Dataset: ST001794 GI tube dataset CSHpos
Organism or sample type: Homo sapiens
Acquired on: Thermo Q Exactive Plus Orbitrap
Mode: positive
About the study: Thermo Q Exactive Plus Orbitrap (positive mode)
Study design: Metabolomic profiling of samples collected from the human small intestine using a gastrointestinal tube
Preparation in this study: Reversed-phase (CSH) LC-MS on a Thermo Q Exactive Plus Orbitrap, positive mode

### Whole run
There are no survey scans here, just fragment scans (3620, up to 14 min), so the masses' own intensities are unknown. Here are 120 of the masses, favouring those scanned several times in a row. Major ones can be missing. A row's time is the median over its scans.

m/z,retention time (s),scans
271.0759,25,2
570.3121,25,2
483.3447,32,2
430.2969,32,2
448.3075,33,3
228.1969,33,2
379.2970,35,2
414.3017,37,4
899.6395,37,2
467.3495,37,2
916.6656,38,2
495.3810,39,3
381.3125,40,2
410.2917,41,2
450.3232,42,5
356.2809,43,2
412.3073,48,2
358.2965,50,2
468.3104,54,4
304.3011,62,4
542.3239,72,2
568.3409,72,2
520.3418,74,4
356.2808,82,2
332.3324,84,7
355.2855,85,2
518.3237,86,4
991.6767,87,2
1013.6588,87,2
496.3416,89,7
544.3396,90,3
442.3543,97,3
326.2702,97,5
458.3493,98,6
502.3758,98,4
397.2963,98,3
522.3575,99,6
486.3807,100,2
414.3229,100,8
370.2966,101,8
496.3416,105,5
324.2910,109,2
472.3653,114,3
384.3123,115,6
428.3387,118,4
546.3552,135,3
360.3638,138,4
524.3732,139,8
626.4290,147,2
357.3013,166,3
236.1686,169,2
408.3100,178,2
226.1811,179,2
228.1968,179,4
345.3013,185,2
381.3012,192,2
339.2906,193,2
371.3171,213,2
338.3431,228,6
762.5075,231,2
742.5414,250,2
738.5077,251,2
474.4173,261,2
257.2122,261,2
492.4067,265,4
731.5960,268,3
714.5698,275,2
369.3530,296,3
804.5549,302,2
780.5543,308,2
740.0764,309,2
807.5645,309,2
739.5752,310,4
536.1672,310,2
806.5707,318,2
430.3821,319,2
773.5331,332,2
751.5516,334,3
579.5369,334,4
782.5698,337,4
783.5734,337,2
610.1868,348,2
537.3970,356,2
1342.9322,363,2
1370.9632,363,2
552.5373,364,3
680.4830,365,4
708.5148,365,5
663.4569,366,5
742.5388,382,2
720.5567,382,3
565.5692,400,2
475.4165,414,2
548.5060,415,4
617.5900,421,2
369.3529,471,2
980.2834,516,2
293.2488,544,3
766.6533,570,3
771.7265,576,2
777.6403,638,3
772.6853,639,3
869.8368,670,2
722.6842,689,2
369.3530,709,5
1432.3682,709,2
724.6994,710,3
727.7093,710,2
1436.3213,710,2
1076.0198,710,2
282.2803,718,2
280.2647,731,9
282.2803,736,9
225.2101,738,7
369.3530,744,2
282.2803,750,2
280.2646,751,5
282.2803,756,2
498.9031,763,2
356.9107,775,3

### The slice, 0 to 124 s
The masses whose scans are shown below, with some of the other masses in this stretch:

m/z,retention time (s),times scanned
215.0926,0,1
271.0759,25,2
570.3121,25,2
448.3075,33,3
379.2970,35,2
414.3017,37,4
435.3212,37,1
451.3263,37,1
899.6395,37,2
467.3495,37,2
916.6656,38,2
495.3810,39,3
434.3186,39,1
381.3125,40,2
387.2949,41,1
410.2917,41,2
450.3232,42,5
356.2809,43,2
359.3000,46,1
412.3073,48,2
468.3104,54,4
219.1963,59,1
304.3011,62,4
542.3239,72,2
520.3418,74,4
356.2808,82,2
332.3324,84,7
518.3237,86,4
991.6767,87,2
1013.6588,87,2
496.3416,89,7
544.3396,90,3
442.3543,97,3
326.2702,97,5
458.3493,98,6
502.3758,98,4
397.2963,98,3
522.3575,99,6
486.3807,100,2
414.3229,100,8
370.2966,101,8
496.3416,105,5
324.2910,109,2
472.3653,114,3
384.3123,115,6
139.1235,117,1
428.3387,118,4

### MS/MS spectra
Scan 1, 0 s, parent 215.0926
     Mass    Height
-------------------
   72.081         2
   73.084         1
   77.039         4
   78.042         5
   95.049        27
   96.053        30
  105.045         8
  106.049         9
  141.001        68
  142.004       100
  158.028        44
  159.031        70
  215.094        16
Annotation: Low-mass fragments fit 105.045 C6H5N2+, 95.049 C6H7O+.

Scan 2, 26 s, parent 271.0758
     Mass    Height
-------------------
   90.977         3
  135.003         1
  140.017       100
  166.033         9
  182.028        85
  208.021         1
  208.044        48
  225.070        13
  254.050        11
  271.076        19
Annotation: [M+H]+ of C11H14N2O4S, probably 3-(Cystein-S-yl)paracetamol, CC(=O)Nc1ccc(O)c(SCC(N)C(=O)O)c1. Class: Carboxylic acids and derivatives.
Ranked candidates for C11H14N2O4S [M+H]+: 3-(Cystein-S-yl)paracetamol, CC(=O)Nc1ccc(O)c(SCC(N)C(=O)O)c1, p=74% | CC(=O)Nc1ccc(O)cc1SCC(N)C(=O)O, p=4% | none of these, p=22%
Assigned peaks: m/z 140.017 C6H6NOS+ (loss of C5H9NO3) | m/z 166.033 C8H8NOS+ (loss of C3H7NO3) | m/z 182.028 C8H8NO2S+ (piece *Sc1cc(NC(C)=O)ccc1O) | m/z 208.044 C10H10NO2S+ (loss of CH5NO2) | m/z 225.070 C10H13N2O2S+ (loss of CH2O2) | m/z 254.050 C11H12NO4S+ (loss of NH3) | m/z 271.076 C11H15N2O4S+ precursor

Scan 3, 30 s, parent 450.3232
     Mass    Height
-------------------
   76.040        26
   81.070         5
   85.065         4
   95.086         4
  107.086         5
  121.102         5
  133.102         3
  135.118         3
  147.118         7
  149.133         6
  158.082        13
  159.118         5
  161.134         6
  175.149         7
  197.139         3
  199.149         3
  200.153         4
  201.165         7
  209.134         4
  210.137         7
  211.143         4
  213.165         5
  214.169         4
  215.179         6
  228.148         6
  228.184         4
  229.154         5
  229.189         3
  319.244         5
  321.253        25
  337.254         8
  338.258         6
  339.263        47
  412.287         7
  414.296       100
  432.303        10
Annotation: Ion formula C26H44NO5+; adduct and structure open.

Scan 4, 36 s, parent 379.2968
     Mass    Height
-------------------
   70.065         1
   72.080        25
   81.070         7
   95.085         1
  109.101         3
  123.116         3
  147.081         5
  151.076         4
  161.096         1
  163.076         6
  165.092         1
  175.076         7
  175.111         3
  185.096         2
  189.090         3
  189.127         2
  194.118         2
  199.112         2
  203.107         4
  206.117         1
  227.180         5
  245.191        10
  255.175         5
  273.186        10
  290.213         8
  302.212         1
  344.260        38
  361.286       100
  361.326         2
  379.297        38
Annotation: C22H39N2O3+; most likely C22H38N2O3 as [M+H]+. No structure assigned.
Assigned peaks: m/z 72.080 C4H10N+ | m/z 81.070 C6H9+ | m/z 147.081 C10H11O+ | m/z 151.076 C9H11O2+ | m/z 163.076 C10H11O2+ | m/z 175.076 C11H11O2+ | m/z 245.191 C17H25O+ (loss of C5H14N2O2) | m/z 290.213 C18H28NO2+ (loss of C4H11NO) | m/z 344.260 C22H34NO2+ (loss of H2O + NH3) | m/z 361.286 C22H37N2O2+ (loss of H2O) | m/z 379.297 C22H39N2O3+ precursor

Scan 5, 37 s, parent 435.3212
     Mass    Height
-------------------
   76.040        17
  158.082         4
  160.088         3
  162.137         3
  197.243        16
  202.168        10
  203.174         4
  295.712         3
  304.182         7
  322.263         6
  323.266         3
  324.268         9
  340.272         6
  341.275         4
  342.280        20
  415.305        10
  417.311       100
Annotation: Neutral losses: H2O to 417.311. Low-mass fragments fit 76.040 C2H6NO2+. Candidate ion formulas, none certain: C23H44N2NaO4+ 0.13.

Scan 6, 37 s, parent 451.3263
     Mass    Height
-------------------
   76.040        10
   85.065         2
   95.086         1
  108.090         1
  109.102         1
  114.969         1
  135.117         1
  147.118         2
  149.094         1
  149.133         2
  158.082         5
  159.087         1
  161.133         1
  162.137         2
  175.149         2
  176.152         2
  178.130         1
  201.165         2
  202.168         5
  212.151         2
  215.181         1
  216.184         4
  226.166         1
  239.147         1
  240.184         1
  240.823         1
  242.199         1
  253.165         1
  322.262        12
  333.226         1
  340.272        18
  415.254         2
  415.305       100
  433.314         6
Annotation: Ion formula C26H44NO5+; adduct and structure open. What was isolated is the M+1 isotope of that ion.

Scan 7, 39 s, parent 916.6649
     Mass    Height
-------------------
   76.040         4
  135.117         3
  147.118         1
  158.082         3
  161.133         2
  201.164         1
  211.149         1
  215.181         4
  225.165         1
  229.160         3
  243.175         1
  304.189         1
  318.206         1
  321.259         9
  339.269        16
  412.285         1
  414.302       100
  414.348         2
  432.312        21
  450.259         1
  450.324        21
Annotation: Ion formula probably C52H90N3O10+. This ion alone may not settle the call.
Assigned peaks: m/z 321.259 C24H33+ | m/z 339.269 C24H35O+ | m/z 414.302 C26H40NO3+ | m/z 432.312 C26H42NO4+ | m/z 450.324 C26H44NO5+

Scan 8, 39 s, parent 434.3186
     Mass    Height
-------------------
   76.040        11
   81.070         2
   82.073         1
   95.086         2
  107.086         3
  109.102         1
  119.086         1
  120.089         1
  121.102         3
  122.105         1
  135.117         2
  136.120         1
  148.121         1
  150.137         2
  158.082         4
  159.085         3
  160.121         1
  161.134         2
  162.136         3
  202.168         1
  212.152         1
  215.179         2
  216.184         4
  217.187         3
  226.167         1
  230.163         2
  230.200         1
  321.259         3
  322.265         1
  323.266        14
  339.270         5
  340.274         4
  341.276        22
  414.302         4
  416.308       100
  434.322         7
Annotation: Neutral losses: H2O to 416.308. Candidate ion formulas, none certain: C28H40N3O+ 0.75. The first would be C28H39N3O as [M+H]+. Under C28H40N3O+: fragment formulas: 416.308 C28H38N3+, 339.270 C24H35O+.

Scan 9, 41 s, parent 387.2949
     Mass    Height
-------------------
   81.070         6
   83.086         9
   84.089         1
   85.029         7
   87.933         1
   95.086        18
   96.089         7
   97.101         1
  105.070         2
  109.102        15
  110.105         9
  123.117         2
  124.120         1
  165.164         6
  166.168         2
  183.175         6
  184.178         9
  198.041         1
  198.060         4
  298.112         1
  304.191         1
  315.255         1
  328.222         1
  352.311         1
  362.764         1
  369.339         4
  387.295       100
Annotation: Ion formula probably C21H40NO5+. What was isolated is the M+1 isotope of that ion.

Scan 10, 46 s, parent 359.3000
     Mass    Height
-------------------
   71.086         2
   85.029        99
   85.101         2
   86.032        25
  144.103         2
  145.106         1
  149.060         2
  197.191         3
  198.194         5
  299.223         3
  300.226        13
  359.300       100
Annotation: Ion formula C20H40NO4+; adduct and structure open. What was isolated is the M+1 isotope of that ion.

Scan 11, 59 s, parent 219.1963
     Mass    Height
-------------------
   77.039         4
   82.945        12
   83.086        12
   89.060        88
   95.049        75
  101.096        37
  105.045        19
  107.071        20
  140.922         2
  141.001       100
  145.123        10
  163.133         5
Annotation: Ion formula C12H27O3+; adduct and structure open.

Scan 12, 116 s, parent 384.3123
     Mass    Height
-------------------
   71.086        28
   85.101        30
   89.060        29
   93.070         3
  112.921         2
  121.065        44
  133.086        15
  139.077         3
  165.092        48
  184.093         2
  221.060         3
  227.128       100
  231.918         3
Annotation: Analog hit: MG 18:3 | [M+NH4]+ | delta +14.0157 | +CH2. 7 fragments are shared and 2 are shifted. Formula C22H38O4, [M+NH4]+. Reads as one more CH2 (methylated form or homolog). The link is tentative.
Assigned peaks: m/z 71.086 C5H11+ | m/z 85.101 C6H13+ | m/z 93.070 C7H9+ | m/z 121.065 C8H9O+ | m/z 139.077 C8H11O2+ | m/z 165.092 C10H13O2+ | m/z 227.128 C12H19O4+ (loss of C10H23N)

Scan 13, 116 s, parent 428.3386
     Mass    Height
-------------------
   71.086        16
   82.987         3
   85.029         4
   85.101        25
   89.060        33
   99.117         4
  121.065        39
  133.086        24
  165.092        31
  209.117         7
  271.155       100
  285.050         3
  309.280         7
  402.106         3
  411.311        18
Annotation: C24H46NO5+; most likely C24H42O5 as [M+NH4]+. No structure assigned.
Assigned peaks: m/z 71.086 C5H11+ | m/z 85.101 C6H13+ | m/z 121.065 C8H9O+ | m/z 165.092 C10H13O2+ | m/z 209.117 C12H17O3+ | m/z 271.155 C14H23O5+ (loss of C10H23N) | m/z 309.280 C20H37O2+ (loss of C4H9NO3)

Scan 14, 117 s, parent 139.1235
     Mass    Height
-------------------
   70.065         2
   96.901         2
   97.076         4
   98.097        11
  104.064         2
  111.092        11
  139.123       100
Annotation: Ion formula C8H15N2+; adduct and structure open.
Assigned peaks: m/z 70.065 C4H8N+ (loss of C4H7N) | m/z 97.076 C5H9N2+ (loss of C3H6) | m/z 98.097 C6H12N+ (loss of C2H3N) | m/z 111.092 C6H11N2+ (loss of C2H4) | m/z 139.123 C8H15N2+ precursor

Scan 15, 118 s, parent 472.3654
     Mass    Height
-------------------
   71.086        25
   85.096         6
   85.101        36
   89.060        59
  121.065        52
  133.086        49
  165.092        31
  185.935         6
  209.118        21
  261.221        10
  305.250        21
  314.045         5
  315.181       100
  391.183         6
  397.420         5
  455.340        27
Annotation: C26H50NO6+; most likely C26H46O6 as [M+NH4]+. No structure assigned. Class: Benzene and substituted derivatives.
Ranked candidates for C26H46O6 [M+NH4]+: CCCCCCCC(C)(C)c1ccc(OCCOCCOCCOCCOCCO)cc1 (in silico), p=7% | CCCCCCCCCCc1ccc(OCCOCCOCCOCCOCCO)cc1 (in silico), p=6% | none of these, p=87%
Assigned peaks: m/z 71.086 C5H11+ | m/z 85.101 C6H13+ | m/z 121.065 C8H9O+ | m/z 165.092 C10H13O2+ | m/z 209.118 C12H17O3+ | m/z 315.181 C16H27O6+ (loss of C10H23N) | m/z 455.340 C26H47O6+ (loss of NH3)

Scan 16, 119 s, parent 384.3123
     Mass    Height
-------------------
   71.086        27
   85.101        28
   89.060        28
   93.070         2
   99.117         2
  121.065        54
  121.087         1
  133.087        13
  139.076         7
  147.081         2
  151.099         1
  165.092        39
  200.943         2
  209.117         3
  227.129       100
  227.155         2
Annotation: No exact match. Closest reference: MG 18:3 ([M+NH4]+ 370.2952), shifted by +14.0157 (+CH2). (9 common, 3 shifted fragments) Ion C22H42NO4+, neutral C22H38O4. Likely change: one more CH2 (methylated form or homolog).
Assigned peaks: m/z 71.086 C5H11+ | m/z 85.101 C6H13+ | m/z 93.070 C7H9+ | m/z 99.117 C7H15+ | m/z 121.065 C8H9O+ | m/z 139.076 C8H11O2+ | m/z 147.081 C10H11O+ | m/z 165.092 C10H13O2+ | m/z 209.117 C12H17O3+ | m/z 227.129 C12H19O4+ (loss of C10H23N)

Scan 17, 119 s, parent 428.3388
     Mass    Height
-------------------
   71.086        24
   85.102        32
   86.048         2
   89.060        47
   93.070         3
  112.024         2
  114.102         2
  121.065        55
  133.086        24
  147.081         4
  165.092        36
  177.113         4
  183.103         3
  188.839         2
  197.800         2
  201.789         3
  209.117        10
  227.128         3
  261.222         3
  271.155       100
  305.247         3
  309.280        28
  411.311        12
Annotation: C24H46NO5+; most likely C24H42O5 as [M+NH4]+. No structure assigned.
Assigned peaks: m/z 71.086 C5H11+ | m/z 85.102 C6H13+ | m/z 121.065 C8H9O+ | m/z 165.092 C10H13O2+ | m/z 209.117 C12H17O3+ | m/z 271.155 C14H23O5+ (loss of C10H23N) | m/z 309.280 C20H37O2+ (loss of C4H9NO3) | m/z 411.311 C24H43O5+ (loss of NH3)

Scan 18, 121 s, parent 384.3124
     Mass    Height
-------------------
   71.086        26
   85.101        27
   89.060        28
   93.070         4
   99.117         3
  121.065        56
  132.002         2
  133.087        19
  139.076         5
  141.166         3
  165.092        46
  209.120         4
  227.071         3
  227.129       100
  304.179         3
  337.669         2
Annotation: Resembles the [M+NH4]+ spectrum of MG 18:3 (m/z 370.2952); the precursor differs by +CH2. (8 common, 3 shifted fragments) Ion C22H42NO4+, neutral C22H38O4. Reads as one more CH2 (methylated form or homolog).
Assigned peaks: m/z 71.086 C5H11+ | m/z 85.101 C6H13+ | m/z 93.070 C7H9+ | m/z 99.117 C7H15+ | m/z 121.065 C8H9O+ | m/z 139.076 C8H11O2+ | m/z 165.092 C10H13O2+ | m/z 227.129 C12H19O4+ (loss of C10H23N)

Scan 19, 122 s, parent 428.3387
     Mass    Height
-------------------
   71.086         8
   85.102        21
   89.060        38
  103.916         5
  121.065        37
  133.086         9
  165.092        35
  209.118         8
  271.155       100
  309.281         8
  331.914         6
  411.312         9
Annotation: Ion formula C24H46NO5+; adduct and structure open.
Assigned peaks: m/z 71.086 C5H11+ | m/z 85.102 C6H13+ | m/z 121.065 C8H9O+ | m/z 165.092 C10H13O2+ | m/z 209.118 C12H17O3+ | m/z 271.155 C14H23O5+ (loss of C10H23N) | m/z 411.312 C24H43O5+ (loss of NH3)

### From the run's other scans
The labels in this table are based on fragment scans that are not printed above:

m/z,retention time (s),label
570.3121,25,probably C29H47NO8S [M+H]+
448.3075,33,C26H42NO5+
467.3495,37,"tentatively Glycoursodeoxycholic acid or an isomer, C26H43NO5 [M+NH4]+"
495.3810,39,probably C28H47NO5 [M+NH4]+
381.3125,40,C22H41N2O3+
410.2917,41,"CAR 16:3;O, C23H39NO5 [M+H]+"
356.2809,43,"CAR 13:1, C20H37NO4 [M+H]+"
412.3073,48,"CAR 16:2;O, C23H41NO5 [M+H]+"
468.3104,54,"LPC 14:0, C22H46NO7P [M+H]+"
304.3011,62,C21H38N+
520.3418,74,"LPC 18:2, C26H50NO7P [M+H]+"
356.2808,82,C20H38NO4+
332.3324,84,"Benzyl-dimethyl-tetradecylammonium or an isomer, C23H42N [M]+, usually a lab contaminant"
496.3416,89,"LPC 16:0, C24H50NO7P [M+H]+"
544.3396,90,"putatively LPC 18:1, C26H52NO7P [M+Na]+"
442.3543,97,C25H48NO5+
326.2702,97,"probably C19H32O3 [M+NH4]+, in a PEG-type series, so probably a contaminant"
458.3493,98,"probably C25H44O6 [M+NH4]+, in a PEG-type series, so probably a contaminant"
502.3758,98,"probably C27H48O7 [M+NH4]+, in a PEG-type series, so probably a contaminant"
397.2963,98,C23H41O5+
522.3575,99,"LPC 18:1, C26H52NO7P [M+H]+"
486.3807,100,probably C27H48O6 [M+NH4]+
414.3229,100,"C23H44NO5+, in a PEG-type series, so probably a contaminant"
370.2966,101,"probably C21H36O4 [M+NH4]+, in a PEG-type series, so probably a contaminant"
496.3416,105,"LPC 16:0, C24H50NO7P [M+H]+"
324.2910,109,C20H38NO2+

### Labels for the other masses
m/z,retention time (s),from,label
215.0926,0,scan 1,unknown
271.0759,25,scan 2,"likely 3-(Cystein-S-yl)paracetamol, C11H14N2O4S [M+H]+"
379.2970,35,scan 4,probably C22H38N2O3 [M+H]+
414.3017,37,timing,probably [M+H-2H2O]+ of the molecule that gives 467.3495 (tentatively Glycoursodeoxycholic acid or an isomer)
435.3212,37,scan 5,unknown
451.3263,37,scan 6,perhaps an isotope peak of C26H44NO5+
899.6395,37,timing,probably [2M+H]+ of the molecule that gives 467.3495 (tentatively Glycoursodeoxycholic acid or an isomer)
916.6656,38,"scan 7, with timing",probably [2M+NH4]+ of the molecule that gives 467.3495 (tentatively Glycoursodeoxycholic acid or an isomer)
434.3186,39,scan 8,unknown
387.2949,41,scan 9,perhaps an isotope peak of C21H40NO5+
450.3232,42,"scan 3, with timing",probably [M+H]+ of the molecule that gives 467.3495 (tentatively Glycoursodeoxycholic acid or an isomer)
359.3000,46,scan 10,perhaps an isotope peak of C20H40NO4+
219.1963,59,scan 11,probably C12H27O3+
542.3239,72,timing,probably [M+Na]+ of the molecule that gives 520.3418 (LPC 18:2)
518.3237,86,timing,probably [M+Na]+ of the molecule that gives 496.3416 (LPC 16:0)
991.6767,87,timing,probably [2M+H]+ of the molecule that gives 496.3416 (LPC 16:0)
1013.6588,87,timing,probably [2M+Na]+ of the molecule that gives 496.3416 (LPC 16:0)
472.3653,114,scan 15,probably C26H46O6 [M+NH4]+
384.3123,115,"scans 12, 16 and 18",probably C22H38O4 [M+NH4]+
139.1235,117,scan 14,C8H15N2+
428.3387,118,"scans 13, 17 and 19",probably C24H42O5 [M+NH4]+

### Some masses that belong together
- At 37 s, 5 masses probably come from one molecule, tentatively Glycoursodeoxycholic acid or an isomer (C26H43NO5): 467.3495 [M+NH4]+, 450.3232 [M+H]+, 414.3017 [M+H-2H2O]+, 899.6395 [2M+H]+ and 916.6656 [2M+NH4]+.
- At 74 s, 2 masses probably come from one molecule, LPC 18:2 (C26H50NO7P): 520.3418 [M+H]+ and 542.3239 [M+Na]+.
- At 89 s, 4 masses probably come from one molecule, LPC 16:0 (C24H50NO7P): 496.3416 [M+H]+, 518.3237 [M+Na]+, 991.6767 [2M+H]+ and 1013.6588 [2M+Na]+.